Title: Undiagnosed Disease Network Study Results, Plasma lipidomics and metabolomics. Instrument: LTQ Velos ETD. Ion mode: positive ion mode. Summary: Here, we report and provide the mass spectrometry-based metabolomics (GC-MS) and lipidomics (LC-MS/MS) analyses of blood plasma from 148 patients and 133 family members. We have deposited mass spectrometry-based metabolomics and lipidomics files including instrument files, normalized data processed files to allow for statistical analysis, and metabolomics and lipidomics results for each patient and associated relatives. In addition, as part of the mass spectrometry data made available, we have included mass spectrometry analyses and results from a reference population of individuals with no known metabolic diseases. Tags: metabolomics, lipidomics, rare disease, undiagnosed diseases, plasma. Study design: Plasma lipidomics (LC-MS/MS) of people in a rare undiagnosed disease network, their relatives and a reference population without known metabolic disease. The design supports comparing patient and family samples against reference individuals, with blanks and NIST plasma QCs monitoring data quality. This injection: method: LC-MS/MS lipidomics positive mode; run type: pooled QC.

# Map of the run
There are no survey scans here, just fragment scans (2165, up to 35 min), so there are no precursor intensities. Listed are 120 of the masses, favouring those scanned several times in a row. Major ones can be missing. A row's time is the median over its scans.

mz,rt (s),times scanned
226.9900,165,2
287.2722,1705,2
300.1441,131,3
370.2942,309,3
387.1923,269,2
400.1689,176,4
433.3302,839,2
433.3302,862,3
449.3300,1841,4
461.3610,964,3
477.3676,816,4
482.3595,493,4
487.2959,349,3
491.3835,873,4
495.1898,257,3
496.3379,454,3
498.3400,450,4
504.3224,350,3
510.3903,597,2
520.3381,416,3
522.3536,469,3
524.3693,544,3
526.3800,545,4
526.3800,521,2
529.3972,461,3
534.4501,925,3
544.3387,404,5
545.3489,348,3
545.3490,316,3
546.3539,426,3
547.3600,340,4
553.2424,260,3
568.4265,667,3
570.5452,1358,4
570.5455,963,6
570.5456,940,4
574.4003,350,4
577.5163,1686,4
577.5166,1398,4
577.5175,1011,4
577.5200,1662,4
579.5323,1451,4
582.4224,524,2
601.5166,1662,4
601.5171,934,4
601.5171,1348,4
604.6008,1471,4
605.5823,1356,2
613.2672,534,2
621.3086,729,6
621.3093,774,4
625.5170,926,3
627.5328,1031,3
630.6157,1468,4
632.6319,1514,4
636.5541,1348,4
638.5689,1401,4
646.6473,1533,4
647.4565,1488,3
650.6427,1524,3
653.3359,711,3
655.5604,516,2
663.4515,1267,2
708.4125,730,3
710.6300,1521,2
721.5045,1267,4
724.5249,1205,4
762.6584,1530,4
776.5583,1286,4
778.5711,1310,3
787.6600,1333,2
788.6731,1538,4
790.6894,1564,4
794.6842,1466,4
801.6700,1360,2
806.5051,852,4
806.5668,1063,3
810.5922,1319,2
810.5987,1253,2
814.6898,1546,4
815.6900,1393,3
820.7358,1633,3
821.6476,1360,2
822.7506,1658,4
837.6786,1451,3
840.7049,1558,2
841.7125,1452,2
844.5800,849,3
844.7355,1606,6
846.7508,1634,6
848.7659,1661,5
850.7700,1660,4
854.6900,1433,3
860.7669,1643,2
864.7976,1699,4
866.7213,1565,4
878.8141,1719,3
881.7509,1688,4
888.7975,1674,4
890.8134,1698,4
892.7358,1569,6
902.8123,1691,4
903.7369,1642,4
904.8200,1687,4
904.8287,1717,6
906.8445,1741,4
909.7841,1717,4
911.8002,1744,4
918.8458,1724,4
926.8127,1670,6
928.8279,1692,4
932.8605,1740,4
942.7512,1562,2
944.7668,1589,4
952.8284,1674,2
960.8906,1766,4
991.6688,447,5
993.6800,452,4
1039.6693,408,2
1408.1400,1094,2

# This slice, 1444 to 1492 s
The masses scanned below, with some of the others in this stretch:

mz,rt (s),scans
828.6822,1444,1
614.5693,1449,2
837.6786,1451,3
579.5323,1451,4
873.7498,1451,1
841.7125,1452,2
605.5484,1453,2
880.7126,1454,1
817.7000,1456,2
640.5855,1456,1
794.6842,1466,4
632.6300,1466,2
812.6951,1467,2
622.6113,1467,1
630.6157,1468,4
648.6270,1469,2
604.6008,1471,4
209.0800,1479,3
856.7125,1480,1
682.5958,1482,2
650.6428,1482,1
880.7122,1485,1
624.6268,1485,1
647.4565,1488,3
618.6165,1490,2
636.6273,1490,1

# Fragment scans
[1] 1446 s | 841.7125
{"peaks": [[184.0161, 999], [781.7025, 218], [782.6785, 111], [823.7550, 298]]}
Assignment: Likely the lipid SM 44:2;O2 (C49H97N2O6P, [M+H]+). This scan alone may not settle the call. Estimated probability 0.76.
Peaks:
m/z 184.0161 C7H7NO3P+
m/z 782.6785 C47H93NO5P+ loss of C2H5NO

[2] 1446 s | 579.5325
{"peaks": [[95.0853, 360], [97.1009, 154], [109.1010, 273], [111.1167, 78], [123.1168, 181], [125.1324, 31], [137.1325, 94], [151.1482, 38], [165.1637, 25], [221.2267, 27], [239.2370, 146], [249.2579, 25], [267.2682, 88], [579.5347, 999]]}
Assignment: Ion formula probably C37H71O4+.
Peaks:
m/z 95.0853 C7H11+
m/z 97.1009 C7H13+
m/z 109.1010 C8H13+
m/z 111.1167 C8H15+
m/z 123.1168 C9H15+
m/z 125.1324 C9H17+
m/z 137.1325 C10H17+
m/z 151.1482 C11H19+
m/z 165.1637 C12H21+
m/z 221.2267 C16H29+
m/z 239.2370 C16H31O+
m/z 249.2579 C18H33+
m/z 267.2682 C18H35O+
m/z 579.5347 precursor

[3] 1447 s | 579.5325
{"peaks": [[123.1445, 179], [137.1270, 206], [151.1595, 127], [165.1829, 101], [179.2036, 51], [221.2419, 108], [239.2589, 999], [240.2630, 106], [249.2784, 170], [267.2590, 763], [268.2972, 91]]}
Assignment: Ion formula C37H71O4+; adduct and structure open. This scan alone may not settle the call. Some main peaks are unassigned, so the spectrum may be mixed.

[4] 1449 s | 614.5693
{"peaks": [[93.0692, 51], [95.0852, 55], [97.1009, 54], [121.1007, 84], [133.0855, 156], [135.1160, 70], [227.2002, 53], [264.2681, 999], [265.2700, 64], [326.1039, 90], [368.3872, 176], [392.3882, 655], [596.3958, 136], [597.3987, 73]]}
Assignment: Ion formula probably C37H76NO5+. Estimated probability 0.57.
Peaks:
m/z 93.0692 C7H9+
m/z 95.0852 C7H11+
m/z 97.1009 C7H13+
m/z 121.1007 C9H13+
m/z 135.1160 C10H15+
m/z 227.2002 C14H27O2+
m/z 264.2681 C18H34N+
m/z 368.3872 C24H50NO+

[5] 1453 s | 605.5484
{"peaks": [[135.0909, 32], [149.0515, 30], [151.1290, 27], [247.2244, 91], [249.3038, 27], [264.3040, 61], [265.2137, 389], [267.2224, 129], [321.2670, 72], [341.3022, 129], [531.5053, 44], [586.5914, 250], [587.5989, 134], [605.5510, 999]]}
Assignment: Ion formula C39H73O4+; adduct and structure open. This scan alone may not settle the call.

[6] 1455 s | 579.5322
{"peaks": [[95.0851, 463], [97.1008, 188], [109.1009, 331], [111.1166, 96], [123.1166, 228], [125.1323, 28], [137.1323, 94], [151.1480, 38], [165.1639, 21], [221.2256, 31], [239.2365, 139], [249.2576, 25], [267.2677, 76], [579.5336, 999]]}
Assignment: Ion formula probably C37H71O4+.
Peaks:
m/z 95.0851 C7H11+
m/z 97.1008 C7H13+
m/z 109.1009 C8H13+
m/z 111.1166 C8H15+
m/z 123.1166 C9H15+
m/z 125.1323 C9H17+
m/z 137.1323 C10H17+
m/z 151.1480 C11H19+
m/z 165.1639 C12H21+
m/z 221.2256 C16H29+
m/z 239.2365 C16H31O+
m/z 249.2576 C18H33+
m/z 267.2677 C18H35O+
m/z 579.5336 precursor

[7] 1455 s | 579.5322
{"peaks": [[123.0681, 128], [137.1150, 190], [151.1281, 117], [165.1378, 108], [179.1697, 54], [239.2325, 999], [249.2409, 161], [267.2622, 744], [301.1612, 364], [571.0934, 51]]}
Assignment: Ion formula C37H71O4+; adduct and structure open. This scan alone may not settle the call.

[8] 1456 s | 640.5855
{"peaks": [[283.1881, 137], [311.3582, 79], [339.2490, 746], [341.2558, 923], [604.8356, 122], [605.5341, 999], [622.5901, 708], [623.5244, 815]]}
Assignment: Ion formula probably C39H78NO5+.

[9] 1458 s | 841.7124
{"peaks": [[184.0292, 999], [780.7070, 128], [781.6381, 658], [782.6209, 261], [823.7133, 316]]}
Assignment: Ion formula probably C49H98N2O6P+. This scan alone may not settle the call.

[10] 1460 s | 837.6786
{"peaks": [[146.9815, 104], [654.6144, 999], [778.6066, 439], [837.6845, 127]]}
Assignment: Likely the lipid SM 42:1;O2 (C47H95N2O6P, [M+Na]+). Estimated probability 0.83.
Peaks:
m/z 146.9815 C2H5NaO4P+
m/z 778.6066 C44H86NNaO6P+ loss of C3H9N
m/z 837.6845 precursor

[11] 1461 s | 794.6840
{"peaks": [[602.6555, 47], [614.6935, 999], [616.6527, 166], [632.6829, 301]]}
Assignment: Ion formula C48H92NO7+; adduct and structure open. This scan alone may not settle the call.

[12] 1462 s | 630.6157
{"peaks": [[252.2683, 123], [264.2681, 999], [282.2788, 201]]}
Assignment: A weak lead: Cer 42:2;O2, C42H81NO3, [M+H-H2O]+. Estimated probability 0.67.
Peaks:
m/z 252.2683 C17H34N+
m/z 264.2681 C18H34N+
m/z 282.2788 C18H36NO+

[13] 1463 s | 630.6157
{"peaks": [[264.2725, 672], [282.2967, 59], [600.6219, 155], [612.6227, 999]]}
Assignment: Ion formula C42H80NO2+; adduct and structure open. This scan alone may not settle the call. Some main peaks are unassigned, so the spectrum may be mixed.

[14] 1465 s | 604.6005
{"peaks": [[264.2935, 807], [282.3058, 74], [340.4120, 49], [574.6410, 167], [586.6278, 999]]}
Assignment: Reads as inorganic or metal-containing ion. Estimated probability 0.80.

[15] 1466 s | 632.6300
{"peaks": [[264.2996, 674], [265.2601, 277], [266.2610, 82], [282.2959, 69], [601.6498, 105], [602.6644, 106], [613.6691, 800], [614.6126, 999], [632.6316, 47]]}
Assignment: Reads as inorganic or metal-containing ion. Estimated probability 0.80.

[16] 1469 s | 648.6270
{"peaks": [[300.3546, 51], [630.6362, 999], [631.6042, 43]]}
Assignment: Comes out with scan 12, and the two masses fit one molecule, C42H81NO3, as [M+H-H2O]+ there and [M+H]+ here. So this ion is probably C42H82NO3+.

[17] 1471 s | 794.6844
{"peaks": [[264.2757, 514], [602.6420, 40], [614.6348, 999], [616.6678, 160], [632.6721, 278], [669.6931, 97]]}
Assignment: Ion C48H92NO7+, likely [M+H-H2O]+ of C48H93NO8; structure open. Estimated probability 0.92. Class: Sphingolipids. This scan alone may not settle the call.
Peaks:
m/z 632.6721 C43H86NO+

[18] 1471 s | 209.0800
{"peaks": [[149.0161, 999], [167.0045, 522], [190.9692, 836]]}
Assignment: Ion formula probably C11H13O4+. Some main peaks are unassigned, so the spectrum may be mixed.

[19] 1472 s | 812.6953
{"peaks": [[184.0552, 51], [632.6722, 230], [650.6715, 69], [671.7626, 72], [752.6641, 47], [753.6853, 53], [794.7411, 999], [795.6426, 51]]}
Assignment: Ion formula probably C48H94NO8+. This scan alone may not settle the call. Some main peaks are unassigned, so the spectrum may be mixed.

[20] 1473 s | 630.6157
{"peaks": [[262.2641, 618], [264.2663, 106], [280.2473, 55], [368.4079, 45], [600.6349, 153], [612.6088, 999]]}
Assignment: Ion C42H80NO2+, likely [M+H-H2O]+ of C42H81NO3; structure open. This scan alone may not settle the call. Estimated probability 0.75.
Peaks:
m/z 612.6088 C42H78NO+ loss of H2O

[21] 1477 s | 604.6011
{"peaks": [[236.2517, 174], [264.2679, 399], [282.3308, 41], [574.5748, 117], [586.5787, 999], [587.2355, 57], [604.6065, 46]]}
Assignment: The fragments point to ceramide: Cer 18:1;O2/22:0, C40H79NO3, [M+H-H2O]+.
Peaks:
m/z 264.2679 C18H34N+
m/z 604.6065 precursor

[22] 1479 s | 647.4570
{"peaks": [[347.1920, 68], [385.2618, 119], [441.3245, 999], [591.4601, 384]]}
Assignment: Ion formula C42H64O3P+; adduct and structure open. This scan alone may not settle the call.

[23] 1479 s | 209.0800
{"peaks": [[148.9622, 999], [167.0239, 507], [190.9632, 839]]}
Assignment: Ion formula probably C11H13O4+. This scan alone may not settle the call. Some main peaks are unassigned, so the spectrum may be mixed.

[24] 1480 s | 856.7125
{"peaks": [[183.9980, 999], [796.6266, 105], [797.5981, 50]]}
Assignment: Ion formula probably C50H99NO7P+. This scan alone may not settle the call. Some main peaks are unassigned, so the spectrum may be mixed.

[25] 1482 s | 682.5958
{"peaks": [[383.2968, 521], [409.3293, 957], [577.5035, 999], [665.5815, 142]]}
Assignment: Ion formula C41H80NO6+; adduct and structure open. Estimated probability 0.92.
Peaks:
m/z 409.3293 C25H45O4+
m/z 577.5035 C36H67NO4+•

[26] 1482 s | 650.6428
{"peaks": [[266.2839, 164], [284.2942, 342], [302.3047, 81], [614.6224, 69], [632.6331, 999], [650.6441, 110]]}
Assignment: A weak lead: Cer 42:1;O2, C42H83NO3, [M+H]+. Estimated probability 0.67.
Peaks:
m/z 266.2839 C18H36N+
m/z 284.2942 C18H38NO+
m/z 302.3047 C18H40NO2+
m/z 614.6224 C42H80NO+ loss of 2 H2O
m/z 632.6331 C42H82NO2+ loss of H2O
m/z 650.6441 precursor

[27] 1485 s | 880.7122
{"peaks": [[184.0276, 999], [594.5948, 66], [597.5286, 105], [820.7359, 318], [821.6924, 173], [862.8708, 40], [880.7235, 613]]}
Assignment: Ion formula probably C52H99NO7P+. This scan alone may not settle the call. Estimated probability 0.81.
Peaks:
m/z 184.0276 C8H9O3P+•
m/z 594.5948 C42H76N+
m/z 880.7235 precursor

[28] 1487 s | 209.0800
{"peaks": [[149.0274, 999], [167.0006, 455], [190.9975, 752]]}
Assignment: Ion formula probably C11H13O4+. Some main peaks are unassigned, so the spectrum may be mixed.

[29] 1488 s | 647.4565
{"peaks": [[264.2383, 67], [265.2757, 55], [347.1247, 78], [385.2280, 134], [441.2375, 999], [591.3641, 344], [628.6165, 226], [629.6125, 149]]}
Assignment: Ion formula C42H64O3P+; adduct and structure open. This scan alone may not settle the call.

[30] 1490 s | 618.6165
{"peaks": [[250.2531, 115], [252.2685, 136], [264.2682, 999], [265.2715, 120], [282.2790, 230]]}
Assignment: Fragments are those of a ceramide. Mass fits Cer 18:1;O2/23:0, C41H81NO3, as [M+H-H2O]+.
Peaks:
m/z 250.2531 C17H32N+
m/z 252.2685 C17H34N+
m/z 264.2682 C18H34N+
m/z 282.2790 C18H36NO+

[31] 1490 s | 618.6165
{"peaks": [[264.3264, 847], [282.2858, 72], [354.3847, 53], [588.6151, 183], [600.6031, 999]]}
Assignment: Ion formula probably C41H80NO2+. This scan alone may not settle the call.

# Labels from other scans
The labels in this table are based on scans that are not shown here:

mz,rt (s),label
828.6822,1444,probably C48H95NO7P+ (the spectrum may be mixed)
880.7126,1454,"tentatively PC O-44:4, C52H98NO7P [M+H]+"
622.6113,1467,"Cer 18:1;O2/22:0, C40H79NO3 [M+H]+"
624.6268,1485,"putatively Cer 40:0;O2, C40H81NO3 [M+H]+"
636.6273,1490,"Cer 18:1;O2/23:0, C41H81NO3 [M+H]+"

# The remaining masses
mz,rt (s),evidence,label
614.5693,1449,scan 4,tentatively C37H76NO5+
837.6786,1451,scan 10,"likely SM 42:1;O2, C47H95N2O6P [M+Na]+"
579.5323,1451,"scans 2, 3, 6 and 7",tentatively C37H71O4+
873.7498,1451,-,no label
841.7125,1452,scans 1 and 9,"likely SM 44:2;O2, C49H97N2O6P [M+H]+"
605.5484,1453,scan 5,probably C39H73O4+
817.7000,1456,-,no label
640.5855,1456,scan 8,tentatively C39H78NO5+
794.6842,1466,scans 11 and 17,probably C48H93NO8 [M+H-H2O]+
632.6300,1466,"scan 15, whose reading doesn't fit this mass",no label
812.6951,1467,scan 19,tentatively C48H94NO8+ (the spectrum may be mixed)
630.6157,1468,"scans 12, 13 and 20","tentatively Cer 42:2;O2, C42H81NO3 [M+H-H2O]+"
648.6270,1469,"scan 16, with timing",probably [M+H]+ of the molecule that gives 630.6157 (tentatively Cer 42:2;O2)
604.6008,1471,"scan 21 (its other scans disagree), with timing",probably [M+H-H2O]+ of the molecule that gives 622.6113 (Cer 18:1;O2/22:0)
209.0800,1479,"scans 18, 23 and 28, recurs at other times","tentatively C11H13O4+ (the spectrum may be mixed) (perhaps background, or a peak's tail)"
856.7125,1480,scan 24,tentatively C50H99NO7P+ (the spectrum may be mixed)
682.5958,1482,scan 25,C41H80NO6+
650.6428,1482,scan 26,"tentatively Cer 42:1;O2, C42H83NO3 [M+H]+"
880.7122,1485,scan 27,tentatively C52H99NO7P+
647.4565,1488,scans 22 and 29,probably C42H64O3P+
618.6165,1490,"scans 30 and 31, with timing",probably [M+H-H2O]+ of the molecule that gives 636.6273 (Cer 18:1;O2/23:0)

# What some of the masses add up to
- At 1467 s, 2 masses probably come from one molecule, Cer 18:1;O2/22:0 (C40H79NO3): 622.6113 [M+H]+ and 604.6008 [M+H-H2O]+.
- At 1468 s, 2 masses probably come from one molecule, tentatively Cer 42:2;O2 (C42H81NO3): 630.6157 [M+H-H2O]+ and 648.6270 [M+H]+.
- At 1490 s, 2 masses probably come from one molecule, Cer 18:1;O2/23:0 (C41H81NO3): 636.6273 [M+H]+ and 618.6165 [M+H-H2O]+.